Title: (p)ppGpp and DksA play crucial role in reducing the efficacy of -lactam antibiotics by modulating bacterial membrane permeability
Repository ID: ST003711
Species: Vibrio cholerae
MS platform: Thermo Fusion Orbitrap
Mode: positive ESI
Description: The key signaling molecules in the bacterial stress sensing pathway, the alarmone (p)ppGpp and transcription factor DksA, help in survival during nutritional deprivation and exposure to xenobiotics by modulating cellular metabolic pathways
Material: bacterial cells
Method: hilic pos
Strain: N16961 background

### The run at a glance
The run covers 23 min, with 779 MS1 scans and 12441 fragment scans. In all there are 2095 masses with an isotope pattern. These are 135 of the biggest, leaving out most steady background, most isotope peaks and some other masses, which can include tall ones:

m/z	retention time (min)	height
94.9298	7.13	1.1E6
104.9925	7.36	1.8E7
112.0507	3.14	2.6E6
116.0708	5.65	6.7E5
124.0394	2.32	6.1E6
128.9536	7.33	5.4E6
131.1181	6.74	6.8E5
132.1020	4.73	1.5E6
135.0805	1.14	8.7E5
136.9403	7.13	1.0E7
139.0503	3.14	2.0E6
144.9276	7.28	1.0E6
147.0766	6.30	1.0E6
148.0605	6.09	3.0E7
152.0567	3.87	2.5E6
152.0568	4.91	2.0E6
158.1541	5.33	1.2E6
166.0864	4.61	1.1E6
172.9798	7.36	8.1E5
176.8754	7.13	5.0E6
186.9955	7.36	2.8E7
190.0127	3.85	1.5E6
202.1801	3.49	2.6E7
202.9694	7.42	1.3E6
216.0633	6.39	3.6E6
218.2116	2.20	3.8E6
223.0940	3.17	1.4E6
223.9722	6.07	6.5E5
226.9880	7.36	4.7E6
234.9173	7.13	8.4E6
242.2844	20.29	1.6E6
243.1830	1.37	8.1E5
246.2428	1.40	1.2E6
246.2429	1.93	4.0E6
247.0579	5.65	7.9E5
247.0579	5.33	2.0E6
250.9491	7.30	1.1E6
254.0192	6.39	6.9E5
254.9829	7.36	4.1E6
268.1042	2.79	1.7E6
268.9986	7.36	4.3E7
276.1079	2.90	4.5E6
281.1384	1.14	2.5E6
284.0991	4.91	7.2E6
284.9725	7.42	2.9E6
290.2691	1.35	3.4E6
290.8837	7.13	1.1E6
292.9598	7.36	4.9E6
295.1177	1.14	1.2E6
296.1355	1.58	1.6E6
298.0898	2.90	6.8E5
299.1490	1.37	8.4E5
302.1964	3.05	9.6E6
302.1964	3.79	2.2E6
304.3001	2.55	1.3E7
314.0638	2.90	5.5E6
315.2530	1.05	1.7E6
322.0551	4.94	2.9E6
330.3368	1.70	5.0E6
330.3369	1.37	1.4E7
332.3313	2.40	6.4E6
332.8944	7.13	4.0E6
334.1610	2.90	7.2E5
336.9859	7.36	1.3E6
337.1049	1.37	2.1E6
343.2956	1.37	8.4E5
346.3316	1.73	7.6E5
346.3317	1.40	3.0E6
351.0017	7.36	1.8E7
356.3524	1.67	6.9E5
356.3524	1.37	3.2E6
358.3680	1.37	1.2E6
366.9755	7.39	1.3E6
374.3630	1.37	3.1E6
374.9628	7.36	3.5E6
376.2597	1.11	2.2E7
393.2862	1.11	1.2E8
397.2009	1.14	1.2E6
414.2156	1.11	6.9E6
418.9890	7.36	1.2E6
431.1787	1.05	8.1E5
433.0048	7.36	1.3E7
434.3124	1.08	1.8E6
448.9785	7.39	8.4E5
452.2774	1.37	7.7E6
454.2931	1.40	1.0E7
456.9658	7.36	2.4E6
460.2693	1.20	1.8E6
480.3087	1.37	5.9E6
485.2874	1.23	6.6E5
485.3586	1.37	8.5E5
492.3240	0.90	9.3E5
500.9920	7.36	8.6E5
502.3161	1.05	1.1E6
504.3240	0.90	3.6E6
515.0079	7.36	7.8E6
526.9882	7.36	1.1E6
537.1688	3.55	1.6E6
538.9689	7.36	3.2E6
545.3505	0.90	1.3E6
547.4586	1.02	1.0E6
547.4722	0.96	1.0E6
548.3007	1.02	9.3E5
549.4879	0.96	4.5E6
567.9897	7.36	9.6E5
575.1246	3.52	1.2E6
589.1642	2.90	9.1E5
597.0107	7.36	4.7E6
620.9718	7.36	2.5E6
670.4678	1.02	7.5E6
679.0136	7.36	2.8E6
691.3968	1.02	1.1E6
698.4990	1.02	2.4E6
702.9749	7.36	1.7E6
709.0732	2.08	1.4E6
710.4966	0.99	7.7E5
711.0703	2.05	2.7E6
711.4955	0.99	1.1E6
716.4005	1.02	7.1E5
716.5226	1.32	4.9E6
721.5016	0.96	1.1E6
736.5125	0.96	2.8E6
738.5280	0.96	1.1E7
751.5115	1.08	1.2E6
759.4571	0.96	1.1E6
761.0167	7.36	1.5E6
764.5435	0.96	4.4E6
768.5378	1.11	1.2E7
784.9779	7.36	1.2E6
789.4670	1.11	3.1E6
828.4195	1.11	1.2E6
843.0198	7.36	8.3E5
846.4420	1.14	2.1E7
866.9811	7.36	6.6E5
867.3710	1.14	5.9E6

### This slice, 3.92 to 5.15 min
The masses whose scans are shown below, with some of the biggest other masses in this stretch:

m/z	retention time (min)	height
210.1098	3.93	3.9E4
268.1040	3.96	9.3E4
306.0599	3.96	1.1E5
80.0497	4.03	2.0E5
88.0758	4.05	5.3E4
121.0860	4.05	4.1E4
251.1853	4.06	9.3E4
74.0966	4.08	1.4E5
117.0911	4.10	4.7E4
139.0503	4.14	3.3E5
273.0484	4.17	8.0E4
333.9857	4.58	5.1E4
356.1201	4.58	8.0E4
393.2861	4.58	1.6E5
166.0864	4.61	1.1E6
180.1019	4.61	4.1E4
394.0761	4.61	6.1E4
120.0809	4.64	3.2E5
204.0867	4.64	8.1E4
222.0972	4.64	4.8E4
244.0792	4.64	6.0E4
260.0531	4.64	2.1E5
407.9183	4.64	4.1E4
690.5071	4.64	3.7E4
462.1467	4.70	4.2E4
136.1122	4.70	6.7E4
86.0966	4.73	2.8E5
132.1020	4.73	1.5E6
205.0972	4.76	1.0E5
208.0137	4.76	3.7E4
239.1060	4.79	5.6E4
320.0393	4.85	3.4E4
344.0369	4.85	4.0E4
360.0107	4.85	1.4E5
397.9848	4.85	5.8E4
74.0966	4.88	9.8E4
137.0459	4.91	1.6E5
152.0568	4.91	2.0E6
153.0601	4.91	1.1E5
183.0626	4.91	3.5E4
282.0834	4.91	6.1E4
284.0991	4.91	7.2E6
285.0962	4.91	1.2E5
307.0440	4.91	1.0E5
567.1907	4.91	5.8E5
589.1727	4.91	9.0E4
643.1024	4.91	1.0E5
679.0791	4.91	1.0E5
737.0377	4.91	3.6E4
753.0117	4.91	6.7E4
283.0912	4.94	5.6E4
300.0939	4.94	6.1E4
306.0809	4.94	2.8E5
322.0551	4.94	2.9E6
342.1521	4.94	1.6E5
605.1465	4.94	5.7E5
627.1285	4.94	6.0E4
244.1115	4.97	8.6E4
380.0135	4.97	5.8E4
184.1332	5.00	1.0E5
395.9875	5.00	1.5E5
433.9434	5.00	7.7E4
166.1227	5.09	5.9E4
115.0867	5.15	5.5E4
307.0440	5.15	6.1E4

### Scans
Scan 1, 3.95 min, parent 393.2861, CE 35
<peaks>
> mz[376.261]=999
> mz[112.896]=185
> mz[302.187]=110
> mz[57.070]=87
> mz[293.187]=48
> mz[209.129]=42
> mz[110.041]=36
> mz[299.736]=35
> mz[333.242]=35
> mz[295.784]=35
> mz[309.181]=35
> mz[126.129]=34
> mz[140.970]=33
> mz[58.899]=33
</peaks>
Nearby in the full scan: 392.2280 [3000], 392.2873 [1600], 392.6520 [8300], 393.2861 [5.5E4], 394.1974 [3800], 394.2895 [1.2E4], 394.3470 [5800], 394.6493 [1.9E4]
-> Mass differences fit NH3 to 376.261. Tentatively CC(C)(C)C(=O)Nc1cc(NC(=O)C(C)(C)C)cc(NC(=O)C(C)(C)C)c1 (C21H33N3O3, [M+NH4]+). Likely class: Benzene and substituted derivatives. A better scan would help confirm this.
Ranked candidates for C21H33N3O3 [M+NH4]+:
- CC(C)(C)C(=O)Nc1cc(NC(=O)C(C)(C)C)cc(NC(=O)C(C)(C)C)c1: 55%
- other: 45%

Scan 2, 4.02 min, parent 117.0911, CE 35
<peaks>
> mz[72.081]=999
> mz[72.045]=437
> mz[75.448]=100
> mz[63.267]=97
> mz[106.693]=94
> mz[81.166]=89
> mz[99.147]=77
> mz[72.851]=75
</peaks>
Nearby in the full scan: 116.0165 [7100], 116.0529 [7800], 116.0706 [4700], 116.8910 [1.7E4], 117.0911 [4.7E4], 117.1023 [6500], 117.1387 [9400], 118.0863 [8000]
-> Ion formula probably C6H13O2+. May be an in-source fragment. Some main peaks are unassigned, so the spectrum may be mixed.

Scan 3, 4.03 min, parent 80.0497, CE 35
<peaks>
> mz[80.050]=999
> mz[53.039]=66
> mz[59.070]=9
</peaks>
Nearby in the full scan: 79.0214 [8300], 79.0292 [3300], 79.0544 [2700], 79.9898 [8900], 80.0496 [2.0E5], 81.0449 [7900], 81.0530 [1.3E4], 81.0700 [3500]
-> Mass differences fit HCN to 53.039. Composition C5H6N+; not identified further. A better scan would help confirm this.

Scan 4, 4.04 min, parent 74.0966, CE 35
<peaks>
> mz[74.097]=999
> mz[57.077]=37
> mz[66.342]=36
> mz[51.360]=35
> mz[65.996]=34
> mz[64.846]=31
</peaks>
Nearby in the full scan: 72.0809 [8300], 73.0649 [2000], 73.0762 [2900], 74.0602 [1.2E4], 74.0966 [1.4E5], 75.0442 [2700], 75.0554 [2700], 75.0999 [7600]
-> Ion formula probably C4H12N+. A better scan would help confirm this.

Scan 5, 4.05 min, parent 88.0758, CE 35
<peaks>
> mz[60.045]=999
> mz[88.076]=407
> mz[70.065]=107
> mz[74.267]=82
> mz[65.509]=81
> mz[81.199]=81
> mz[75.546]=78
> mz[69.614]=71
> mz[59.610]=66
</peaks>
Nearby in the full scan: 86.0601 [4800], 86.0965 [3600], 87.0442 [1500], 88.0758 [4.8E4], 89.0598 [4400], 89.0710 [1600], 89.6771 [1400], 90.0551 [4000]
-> Mass differences fit H2O to 70.065, C2H4 to 60.045. C4H10NO+; most likely C4H9NO as [M+H]+. No structure assigned.
Ranked candidates for C4H9NO [M+H]+:
- N-ethylacetamide, CCNC(C)=O: 27%
- Butyramide, CCCC(N)=O: 8%
- other: 65%

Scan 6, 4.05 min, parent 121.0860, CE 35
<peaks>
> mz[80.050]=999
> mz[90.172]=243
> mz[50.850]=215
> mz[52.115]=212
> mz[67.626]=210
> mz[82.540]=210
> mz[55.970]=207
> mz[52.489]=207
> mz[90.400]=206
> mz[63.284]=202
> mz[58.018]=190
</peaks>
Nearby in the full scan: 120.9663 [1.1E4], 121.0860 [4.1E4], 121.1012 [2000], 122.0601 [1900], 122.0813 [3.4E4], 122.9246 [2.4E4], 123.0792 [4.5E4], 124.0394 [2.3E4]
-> Ion formula probably C5H13O3+. Some main peaks are unassigned, so the spectrum may be mixed.

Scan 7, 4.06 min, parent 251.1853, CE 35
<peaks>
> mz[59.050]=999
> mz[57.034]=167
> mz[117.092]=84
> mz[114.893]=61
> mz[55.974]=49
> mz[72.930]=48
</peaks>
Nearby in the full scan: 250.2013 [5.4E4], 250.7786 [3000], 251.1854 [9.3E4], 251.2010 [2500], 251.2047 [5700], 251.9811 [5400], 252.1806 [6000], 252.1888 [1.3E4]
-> Tentatively Tetrapropylene glycol, CC(O)COC(C)COC(C)COC(C)CO or a related isomer (C12H26O5, [M+H]+).
Ranked candidates for C12H26O5 [M+H]+:
- Tetrapropylene glycol, CC(O)COC(C)COC(C)COC(C)CO: 38%
- CC(O)COCC(C)OC(C)COCC(C)O: 7%
- 1-[2-[2-(2-hydroxypropoxy)propoxy]propoxy]propan-2-ol, CC(O)COCC(C)OCC(C)OCC(C)O: 6%
- 3-[3-[3-(3-hydroxypropoxy)propoxy]propoxy]propan-1-ol, OCCCOCCCOCCCOCCCO: 4%
- other: 45%

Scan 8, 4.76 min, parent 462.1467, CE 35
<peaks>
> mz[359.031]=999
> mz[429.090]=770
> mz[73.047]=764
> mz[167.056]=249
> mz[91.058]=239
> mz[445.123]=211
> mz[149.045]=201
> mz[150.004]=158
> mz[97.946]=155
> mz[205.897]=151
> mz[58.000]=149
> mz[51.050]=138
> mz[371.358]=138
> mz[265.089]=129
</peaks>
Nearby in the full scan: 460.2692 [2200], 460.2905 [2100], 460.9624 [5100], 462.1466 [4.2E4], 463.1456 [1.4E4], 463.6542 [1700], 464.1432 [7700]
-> Reads as siloxane background ion.

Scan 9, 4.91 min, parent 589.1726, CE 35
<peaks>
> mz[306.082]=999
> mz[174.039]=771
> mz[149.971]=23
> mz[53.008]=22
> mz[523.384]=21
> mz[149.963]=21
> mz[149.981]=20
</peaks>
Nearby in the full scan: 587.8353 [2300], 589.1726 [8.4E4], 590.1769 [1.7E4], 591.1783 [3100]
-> Tentatively Guanosine, Nc1nc2c(ncn2C2OC(CO)C(O)C2O)c(=O)[nH]1 or a related isomer (C10H13N5O5, [2M+Na]+). This ion alone may not settle the call.

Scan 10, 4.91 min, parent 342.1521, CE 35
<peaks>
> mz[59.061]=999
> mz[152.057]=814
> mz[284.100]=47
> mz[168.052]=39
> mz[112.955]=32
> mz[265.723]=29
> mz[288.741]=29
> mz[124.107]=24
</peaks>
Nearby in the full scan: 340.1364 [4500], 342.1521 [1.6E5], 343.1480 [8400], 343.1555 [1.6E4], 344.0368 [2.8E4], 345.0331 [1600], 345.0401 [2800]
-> Ranked ion formulas (unconfirmed): C12H28N3O4S2+ 0.43.

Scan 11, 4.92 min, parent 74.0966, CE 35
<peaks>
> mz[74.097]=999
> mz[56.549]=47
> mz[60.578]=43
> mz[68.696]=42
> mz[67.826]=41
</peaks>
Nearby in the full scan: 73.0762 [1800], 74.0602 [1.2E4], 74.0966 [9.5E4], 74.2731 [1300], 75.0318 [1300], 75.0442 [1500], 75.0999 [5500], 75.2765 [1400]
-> Composition C4H12N+; not identified further. A better scan would help confirm this.

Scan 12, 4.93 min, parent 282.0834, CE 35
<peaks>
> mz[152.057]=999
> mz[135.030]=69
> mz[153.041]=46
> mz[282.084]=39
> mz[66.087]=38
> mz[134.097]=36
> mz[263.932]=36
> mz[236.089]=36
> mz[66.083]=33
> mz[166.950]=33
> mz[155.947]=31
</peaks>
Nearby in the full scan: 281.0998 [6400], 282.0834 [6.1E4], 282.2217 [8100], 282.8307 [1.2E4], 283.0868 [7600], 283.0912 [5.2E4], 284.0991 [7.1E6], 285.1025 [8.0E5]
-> C10H12N5O5+; most likely C10H11N5O5 as [M+H]+. No structure assigned.
Ranked candidates for C10H11N5O5 [M+H]+:
- N=C1N=C2C(=NCN2C(C=O)OC(C=O)CO)C(=O)N1: 10%
- Nc1nc2c(ncn2C2OC(C=O)C(O)C2O)c(=O)[nH]1: 8%
- other: 82%

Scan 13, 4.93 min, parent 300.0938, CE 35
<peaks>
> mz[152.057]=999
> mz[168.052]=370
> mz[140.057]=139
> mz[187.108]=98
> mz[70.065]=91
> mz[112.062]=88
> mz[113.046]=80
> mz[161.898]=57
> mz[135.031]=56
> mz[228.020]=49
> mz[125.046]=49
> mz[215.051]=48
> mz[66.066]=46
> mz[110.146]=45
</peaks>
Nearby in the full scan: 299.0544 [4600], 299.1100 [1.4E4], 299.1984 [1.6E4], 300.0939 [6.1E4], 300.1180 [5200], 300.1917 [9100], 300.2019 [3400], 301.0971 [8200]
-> Mass differences fit C5H8O4 to 168.052. Tentatively 8-hydroxyguanosine, Nc1nc2c([nH]c(=O)n2C2OC(CO)C(O)C2O)c(=O)[nH]1 (C10H13N5O6, [M+H]+).
Ranked candidates for C10H13N5O6 [M+H]+:
- 8-hydroxyguanosine, Nc1nc2c([nH]c(=O)n2C2OC(CO)C(O)C2O)c(=O)[nH]1: 55%
- Nc1[nH]c(=O)nc2c1[nH]c(=O)n2C1OC(CO)C(O)C1O: 6%
- Nc1nc2c(ncn2OC2OC(CO)C(O)C2O)c(=O)[nH]1: 4%
- NC1=NC(=O)C2(O)N=CN(C3OC(CO)C(O)C3O)C2=N1: 4%
- other: 31%

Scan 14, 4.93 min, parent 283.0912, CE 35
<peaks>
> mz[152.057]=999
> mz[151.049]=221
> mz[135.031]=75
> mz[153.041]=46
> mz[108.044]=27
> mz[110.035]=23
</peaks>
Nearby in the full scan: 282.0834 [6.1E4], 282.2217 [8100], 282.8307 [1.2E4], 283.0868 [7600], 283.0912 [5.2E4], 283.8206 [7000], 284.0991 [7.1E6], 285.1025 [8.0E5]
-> Mass differences fit C5H8O4 to 151.049.

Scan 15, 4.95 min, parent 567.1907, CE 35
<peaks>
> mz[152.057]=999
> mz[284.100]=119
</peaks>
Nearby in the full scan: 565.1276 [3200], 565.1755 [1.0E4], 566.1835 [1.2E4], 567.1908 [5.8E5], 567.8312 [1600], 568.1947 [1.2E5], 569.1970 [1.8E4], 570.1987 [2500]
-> Comes out with scan 9, and together they fit one molecule, C10H13N5O5, as [2M+Na]+ there and [2M+H]+ here. The ion is then C20H27N10O10+.

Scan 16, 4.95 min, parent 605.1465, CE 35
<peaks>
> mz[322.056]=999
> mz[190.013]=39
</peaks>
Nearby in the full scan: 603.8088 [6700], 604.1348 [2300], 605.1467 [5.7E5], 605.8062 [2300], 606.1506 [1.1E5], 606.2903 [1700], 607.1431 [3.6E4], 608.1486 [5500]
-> Elutes with scan 9, and together they fit one molecule, C10H13N5O5, as [2M+Na]+ there and [2M+K]+ here. That would make the ion C20H26KN10O10+.

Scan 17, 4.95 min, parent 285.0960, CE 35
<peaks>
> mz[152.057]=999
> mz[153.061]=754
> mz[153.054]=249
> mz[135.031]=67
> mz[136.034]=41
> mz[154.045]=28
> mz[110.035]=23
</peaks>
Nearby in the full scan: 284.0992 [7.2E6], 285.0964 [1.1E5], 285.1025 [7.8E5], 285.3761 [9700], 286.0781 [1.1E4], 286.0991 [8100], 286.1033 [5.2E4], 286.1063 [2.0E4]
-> Unknown. The spectrum may be mixed.

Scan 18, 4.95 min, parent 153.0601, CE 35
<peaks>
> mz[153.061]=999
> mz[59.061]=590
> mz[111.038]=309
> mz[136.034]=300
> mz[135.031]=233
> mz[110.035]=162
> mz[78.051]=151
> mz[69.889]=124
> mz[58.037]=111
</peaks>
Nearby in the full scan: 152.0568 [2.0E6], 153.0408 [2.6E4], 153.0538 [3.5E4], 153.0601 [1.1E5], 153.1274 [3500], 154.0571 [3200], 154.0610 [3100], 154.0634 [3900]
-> Mass differences fit NH3 to 136.034. Composition C5H6N5O+; not identified further. What was isolated is the M+1 isotope of that ion.

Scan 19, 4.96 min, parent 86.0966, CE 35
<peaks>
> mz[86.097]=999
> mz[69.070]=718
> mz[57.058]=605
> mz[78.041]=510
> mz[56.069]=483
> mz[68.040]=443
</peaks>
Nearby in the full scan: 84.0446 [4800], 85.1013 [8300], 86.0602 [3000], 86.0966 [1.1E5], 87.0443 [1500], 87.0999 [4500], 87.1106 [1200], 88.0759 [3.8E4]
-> Mass differences fit NH3 to 69.070. C5H12N+; most likely C5H11N as [M+H]+. No structure assigned.

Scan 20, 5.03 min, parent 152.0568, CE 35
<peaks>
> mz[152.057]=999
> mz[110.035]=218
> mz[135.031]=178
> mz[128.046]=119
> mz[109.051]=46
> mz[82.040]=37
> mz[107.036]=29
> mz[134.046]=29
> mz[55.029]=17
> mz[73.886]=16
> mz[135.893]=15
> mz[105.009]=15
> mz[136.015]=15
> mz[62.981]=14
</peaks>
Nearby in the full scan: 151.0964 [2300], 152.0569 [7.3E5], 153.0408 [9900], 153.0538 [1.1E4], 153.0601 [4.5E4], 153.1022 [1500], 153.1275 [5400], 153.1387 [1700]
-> [M+H]+ of guanine (C5H5N5O); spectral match. Nc1nc2nc[nH]c2c(=O)[nH]1

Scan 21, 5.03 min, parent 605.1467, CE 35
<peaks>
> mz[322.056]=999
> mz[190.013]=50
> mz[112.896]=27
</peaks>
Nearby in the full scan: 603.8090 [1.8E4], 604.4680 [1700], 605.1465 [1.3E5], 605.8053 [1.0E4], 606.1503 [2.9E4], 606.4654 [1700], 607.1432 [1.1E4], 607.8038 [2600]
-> Elutes with scan 9, and together they fit one molecule, C10H13N5O5, as [2M+Na]+ there and [2M+K]+ here. So this ion is probably C20H26KN10O10+.

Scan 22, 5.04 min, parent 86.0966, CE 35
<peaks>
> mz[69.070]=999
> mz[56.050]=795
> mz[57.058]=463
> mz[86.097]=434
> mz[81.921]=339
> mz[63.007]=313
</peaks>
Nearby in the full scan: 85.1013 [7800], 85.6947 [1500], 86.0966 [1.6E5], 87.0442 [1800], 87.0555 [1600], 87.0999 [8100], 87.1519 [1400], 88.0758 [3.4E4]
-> Composition C5H12N+; not identified further. Likely class: Organonitrogen compounds.

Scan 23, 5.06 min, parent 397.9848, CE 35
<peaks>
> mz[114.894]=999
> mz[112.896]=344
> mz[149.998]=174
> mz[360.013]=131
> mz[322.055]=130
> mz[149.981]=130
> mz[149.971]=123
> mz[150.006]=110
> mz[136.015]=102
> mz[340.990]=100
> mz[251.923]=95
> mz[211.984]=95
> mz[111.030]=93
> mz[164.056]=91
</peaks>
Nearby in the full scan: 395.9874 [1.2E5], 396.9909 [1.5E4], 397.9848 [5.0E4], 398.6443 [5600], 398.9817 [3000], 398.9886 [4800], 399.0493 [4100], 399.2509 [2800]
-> Reads as inorganic or metal-containing ion.

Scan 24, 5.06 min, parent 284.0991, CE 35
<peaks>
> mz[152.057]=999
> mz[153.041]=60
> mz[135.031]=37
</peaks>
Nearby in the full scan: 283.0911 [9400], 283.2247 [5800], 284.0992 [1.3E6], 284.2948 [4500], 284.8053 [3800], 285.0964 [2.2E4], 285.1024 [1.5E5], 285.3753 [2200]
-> Appears at about the same time as scan 9, and together they fit one molecule, C10H13N5O5, as [2M+Na]+ there and [M+H]+ here. That would make the ion C10H14N5O5+.
Ranked candidates for C10H13N5O5 [M+H]+:
- Guanosine, Nc1nc2c(ncn2C2OC(CO)C(O)C2O)c(=O)[nH]1: 43%
- other: 57%

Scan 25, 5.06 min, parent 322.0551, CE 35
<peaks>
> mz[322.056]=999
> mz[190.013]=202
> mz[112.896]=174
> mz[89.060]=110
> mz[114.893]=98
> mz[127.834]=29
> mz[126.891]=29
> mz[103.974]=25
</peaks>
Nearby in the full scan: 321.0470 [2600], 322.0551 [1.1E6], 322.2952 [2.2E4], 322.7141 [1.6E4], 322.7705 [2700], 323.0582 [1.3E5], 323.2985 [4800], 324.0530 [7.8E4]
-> Elutes with scan 9, and the two masses fit one molecule, C10H13N5O5, as [2M+Na]+ there and [M+K]+ here. That would make the ion C10H13KN5O5+.

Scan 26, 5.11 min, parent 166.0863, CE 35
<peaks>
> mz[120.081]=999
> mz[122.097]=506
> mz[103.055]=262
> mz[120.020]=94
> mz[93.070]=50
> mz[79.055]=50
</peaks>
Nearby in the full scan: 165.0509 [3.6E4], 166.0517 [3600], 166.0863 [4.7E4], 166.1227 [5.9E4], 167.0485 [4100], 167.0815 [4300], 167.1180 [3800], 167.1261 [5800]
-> C9H11NO2, seen as [M+H]+; assigned to Phenylalanine, NC(Cc1ccccc1)C(=O)O. Likely class: Carboxylic acids and derivatives.
Ranked candidates for C9H11NO2 [M+H]+:
- Phenylalanine, NC(Cc1ccccc1)C(=O)O: 91%
- other: 9%

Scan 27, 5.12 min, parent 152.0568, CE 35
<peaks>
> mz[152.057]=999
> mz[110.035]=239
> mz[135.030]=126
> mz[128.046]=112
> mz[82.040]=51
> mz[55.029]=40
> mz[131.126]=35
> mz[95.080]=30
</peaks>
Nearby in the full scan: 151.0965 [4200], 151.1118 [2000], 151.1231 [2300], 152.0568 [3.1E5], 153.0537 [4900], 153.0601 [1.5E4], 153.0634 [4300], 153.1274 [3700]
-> Composition C5H6N5O+; not identified further.

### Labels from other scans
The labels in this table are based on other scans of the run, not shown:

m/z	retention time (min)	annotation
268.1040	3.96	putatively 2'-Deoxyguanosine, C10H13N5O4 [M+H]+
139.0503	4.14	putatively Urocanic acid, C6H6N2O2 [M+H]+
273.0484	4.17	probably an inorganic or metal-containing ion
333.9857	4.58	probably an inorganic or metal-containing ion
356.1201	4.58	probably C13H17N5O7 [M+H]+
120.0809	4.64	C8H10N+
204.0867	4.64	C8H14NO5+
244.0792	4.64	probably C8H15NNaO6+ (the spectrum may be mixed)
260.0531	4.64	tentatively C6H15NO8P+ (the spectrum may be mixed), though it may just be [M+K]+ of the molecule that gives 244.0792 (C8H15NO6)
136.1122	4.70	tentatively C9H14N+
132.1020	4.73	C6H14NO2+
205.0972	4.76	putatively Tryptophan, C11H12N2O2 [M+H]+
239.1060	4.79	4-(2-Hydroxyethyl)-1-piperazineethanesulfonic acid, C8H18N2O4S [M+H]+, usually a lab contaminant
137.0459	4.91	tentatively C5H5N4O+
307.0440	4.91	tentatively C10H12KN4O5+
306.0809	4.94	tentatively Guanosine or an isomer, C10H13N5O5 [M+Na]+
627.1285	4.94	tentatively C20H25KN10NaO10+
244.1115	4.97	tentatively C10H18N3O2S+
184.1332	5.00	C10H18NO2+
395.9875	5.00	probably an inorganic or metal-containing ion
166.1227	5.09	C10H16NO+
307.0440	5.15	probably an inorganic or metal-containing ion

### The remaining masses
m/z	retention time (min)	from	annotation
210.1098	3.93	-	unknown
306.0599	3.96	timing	probably [M+K]+ of the molecule that gives 268.1040 (putatively 2'-Deoxyguanosine)
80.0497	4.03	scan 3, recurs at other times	probably C5H6N+ (perhaps background, or a peak's tail)
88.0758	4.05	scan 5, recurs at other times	probably C4H9NO [M+H]+ (perhaps background, or a peak's tail)
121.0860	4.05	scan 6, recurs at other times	tentatively C5H13O3+ (the spectrum may be mixed) (perhaps background, or a peak's tail)
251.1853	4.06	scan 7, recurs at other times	tentatively Tetrapropylene glycol or an isomer, C12H26O5 [M+H]+, usually a lab contaminant (perhaps background, or a peak's tail)
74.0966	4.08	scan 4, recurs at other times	tentatively C4H12N+ (perhaps background, or a peak's tail)
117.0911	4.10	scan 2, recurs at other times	tentatively C6H13O2+ (the spectrum may be mixed) (perhaps background, or a peak's tail)
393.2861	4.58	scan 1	tentatively CC(C)(C)C(=O)Nc1cc(NC(=O)C(C)(C)C)cc(NC(=O)C(C)(C)C)c1, C21H33N3O3 [M+NH4]+, usually a lab contaminant
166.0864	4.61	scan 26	Phenylalanine, C9H11NO2 [M+H]+
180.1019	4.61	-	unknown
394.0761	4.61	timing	probably [M+K]+ of the molecule that gives 356.1201 (C13H17N5O7)
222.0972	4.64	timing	probably [M+H]+ of the molecule that gives 244.0792 (C8H15NO6)
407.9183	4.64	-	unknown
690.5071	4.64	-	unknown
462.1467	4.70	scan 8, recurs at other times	probably a siloxane background ion (perhaps background, or a peak's tail)
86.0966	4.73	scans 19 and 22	probably C5H11N [M+H]+
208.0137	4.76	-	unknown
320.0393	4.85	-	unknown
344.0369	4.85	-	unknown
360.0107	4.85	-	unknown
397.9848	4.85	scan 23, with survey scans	probably an isotope peak of 395.9875
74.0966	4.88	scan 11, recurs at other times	probably C4H12N+ (perhaps background, or a peak's tail)
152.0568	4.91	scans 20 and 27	putatively guanine, C5H5N5O [M+H]+
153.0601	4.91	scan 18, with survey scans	probably an isotope peak of 152.0568
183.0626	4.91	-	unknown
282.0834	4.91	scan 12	probably C10H11N5O5 [M+H]+
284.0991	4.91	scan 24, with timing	probably [M+H]+ of the molecule that gives 306.0809 (tentatively Guanosine or an isomer)
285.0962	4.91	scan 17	unknown
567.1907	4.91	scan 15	C20H27N10O10+
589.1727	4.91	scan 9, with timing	probably [2M+Na]+ of the molecule that gives 306.0809 (tentatively Guanosine or an isomer)
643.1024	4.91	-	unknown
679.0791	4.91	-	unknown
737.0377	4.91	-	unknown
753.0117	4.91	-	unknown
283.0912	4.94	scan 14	unknown
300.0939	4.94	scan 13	tentatively 8-hydroxyguanosine, C10H13N5O6 [M+H]+
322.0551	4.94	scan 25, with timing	probably [M+K]+ of the molecule that gives 306.0809 (tentatively Guanosine or an isomer)
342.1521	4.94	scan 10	unknown
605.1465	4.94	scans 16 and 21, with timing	probably [2M+K]+ of the molecule that gives 306.0809 (tentatively Guanosine or an isomer)
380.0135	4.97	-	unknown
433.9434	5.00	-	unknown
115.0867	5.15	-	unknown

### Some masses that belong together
- At 3.96 min, 2 masses probably come from one molecule, putatively 2'-Deoxyguanosine (C10H13N5O4): 268.1040 [M+H]+ and 306.0599 [M+K]+.
- At 4.58 min, 2 masses probably come from one molecule, C13H17N5O7: 356.1201 [M+H]+ and 394.0761 [M+K]+.
- At 4.64 min, 2 masses probably come from one molecule, C8H15NO6: 244.0792 [M+Na]+ and 222.0972 [M+H]+.
- At 4.94 min, 5 masses probably come from one molecule, tentatively Guanosine or an isomer (C10H13N5O5): 306.0809 [M+Na]+, 284.0991 [M+H]+, 322.0551 [M+K]+, 589.1727 [2M+Na]+ and 605.1465 [2M+K]+.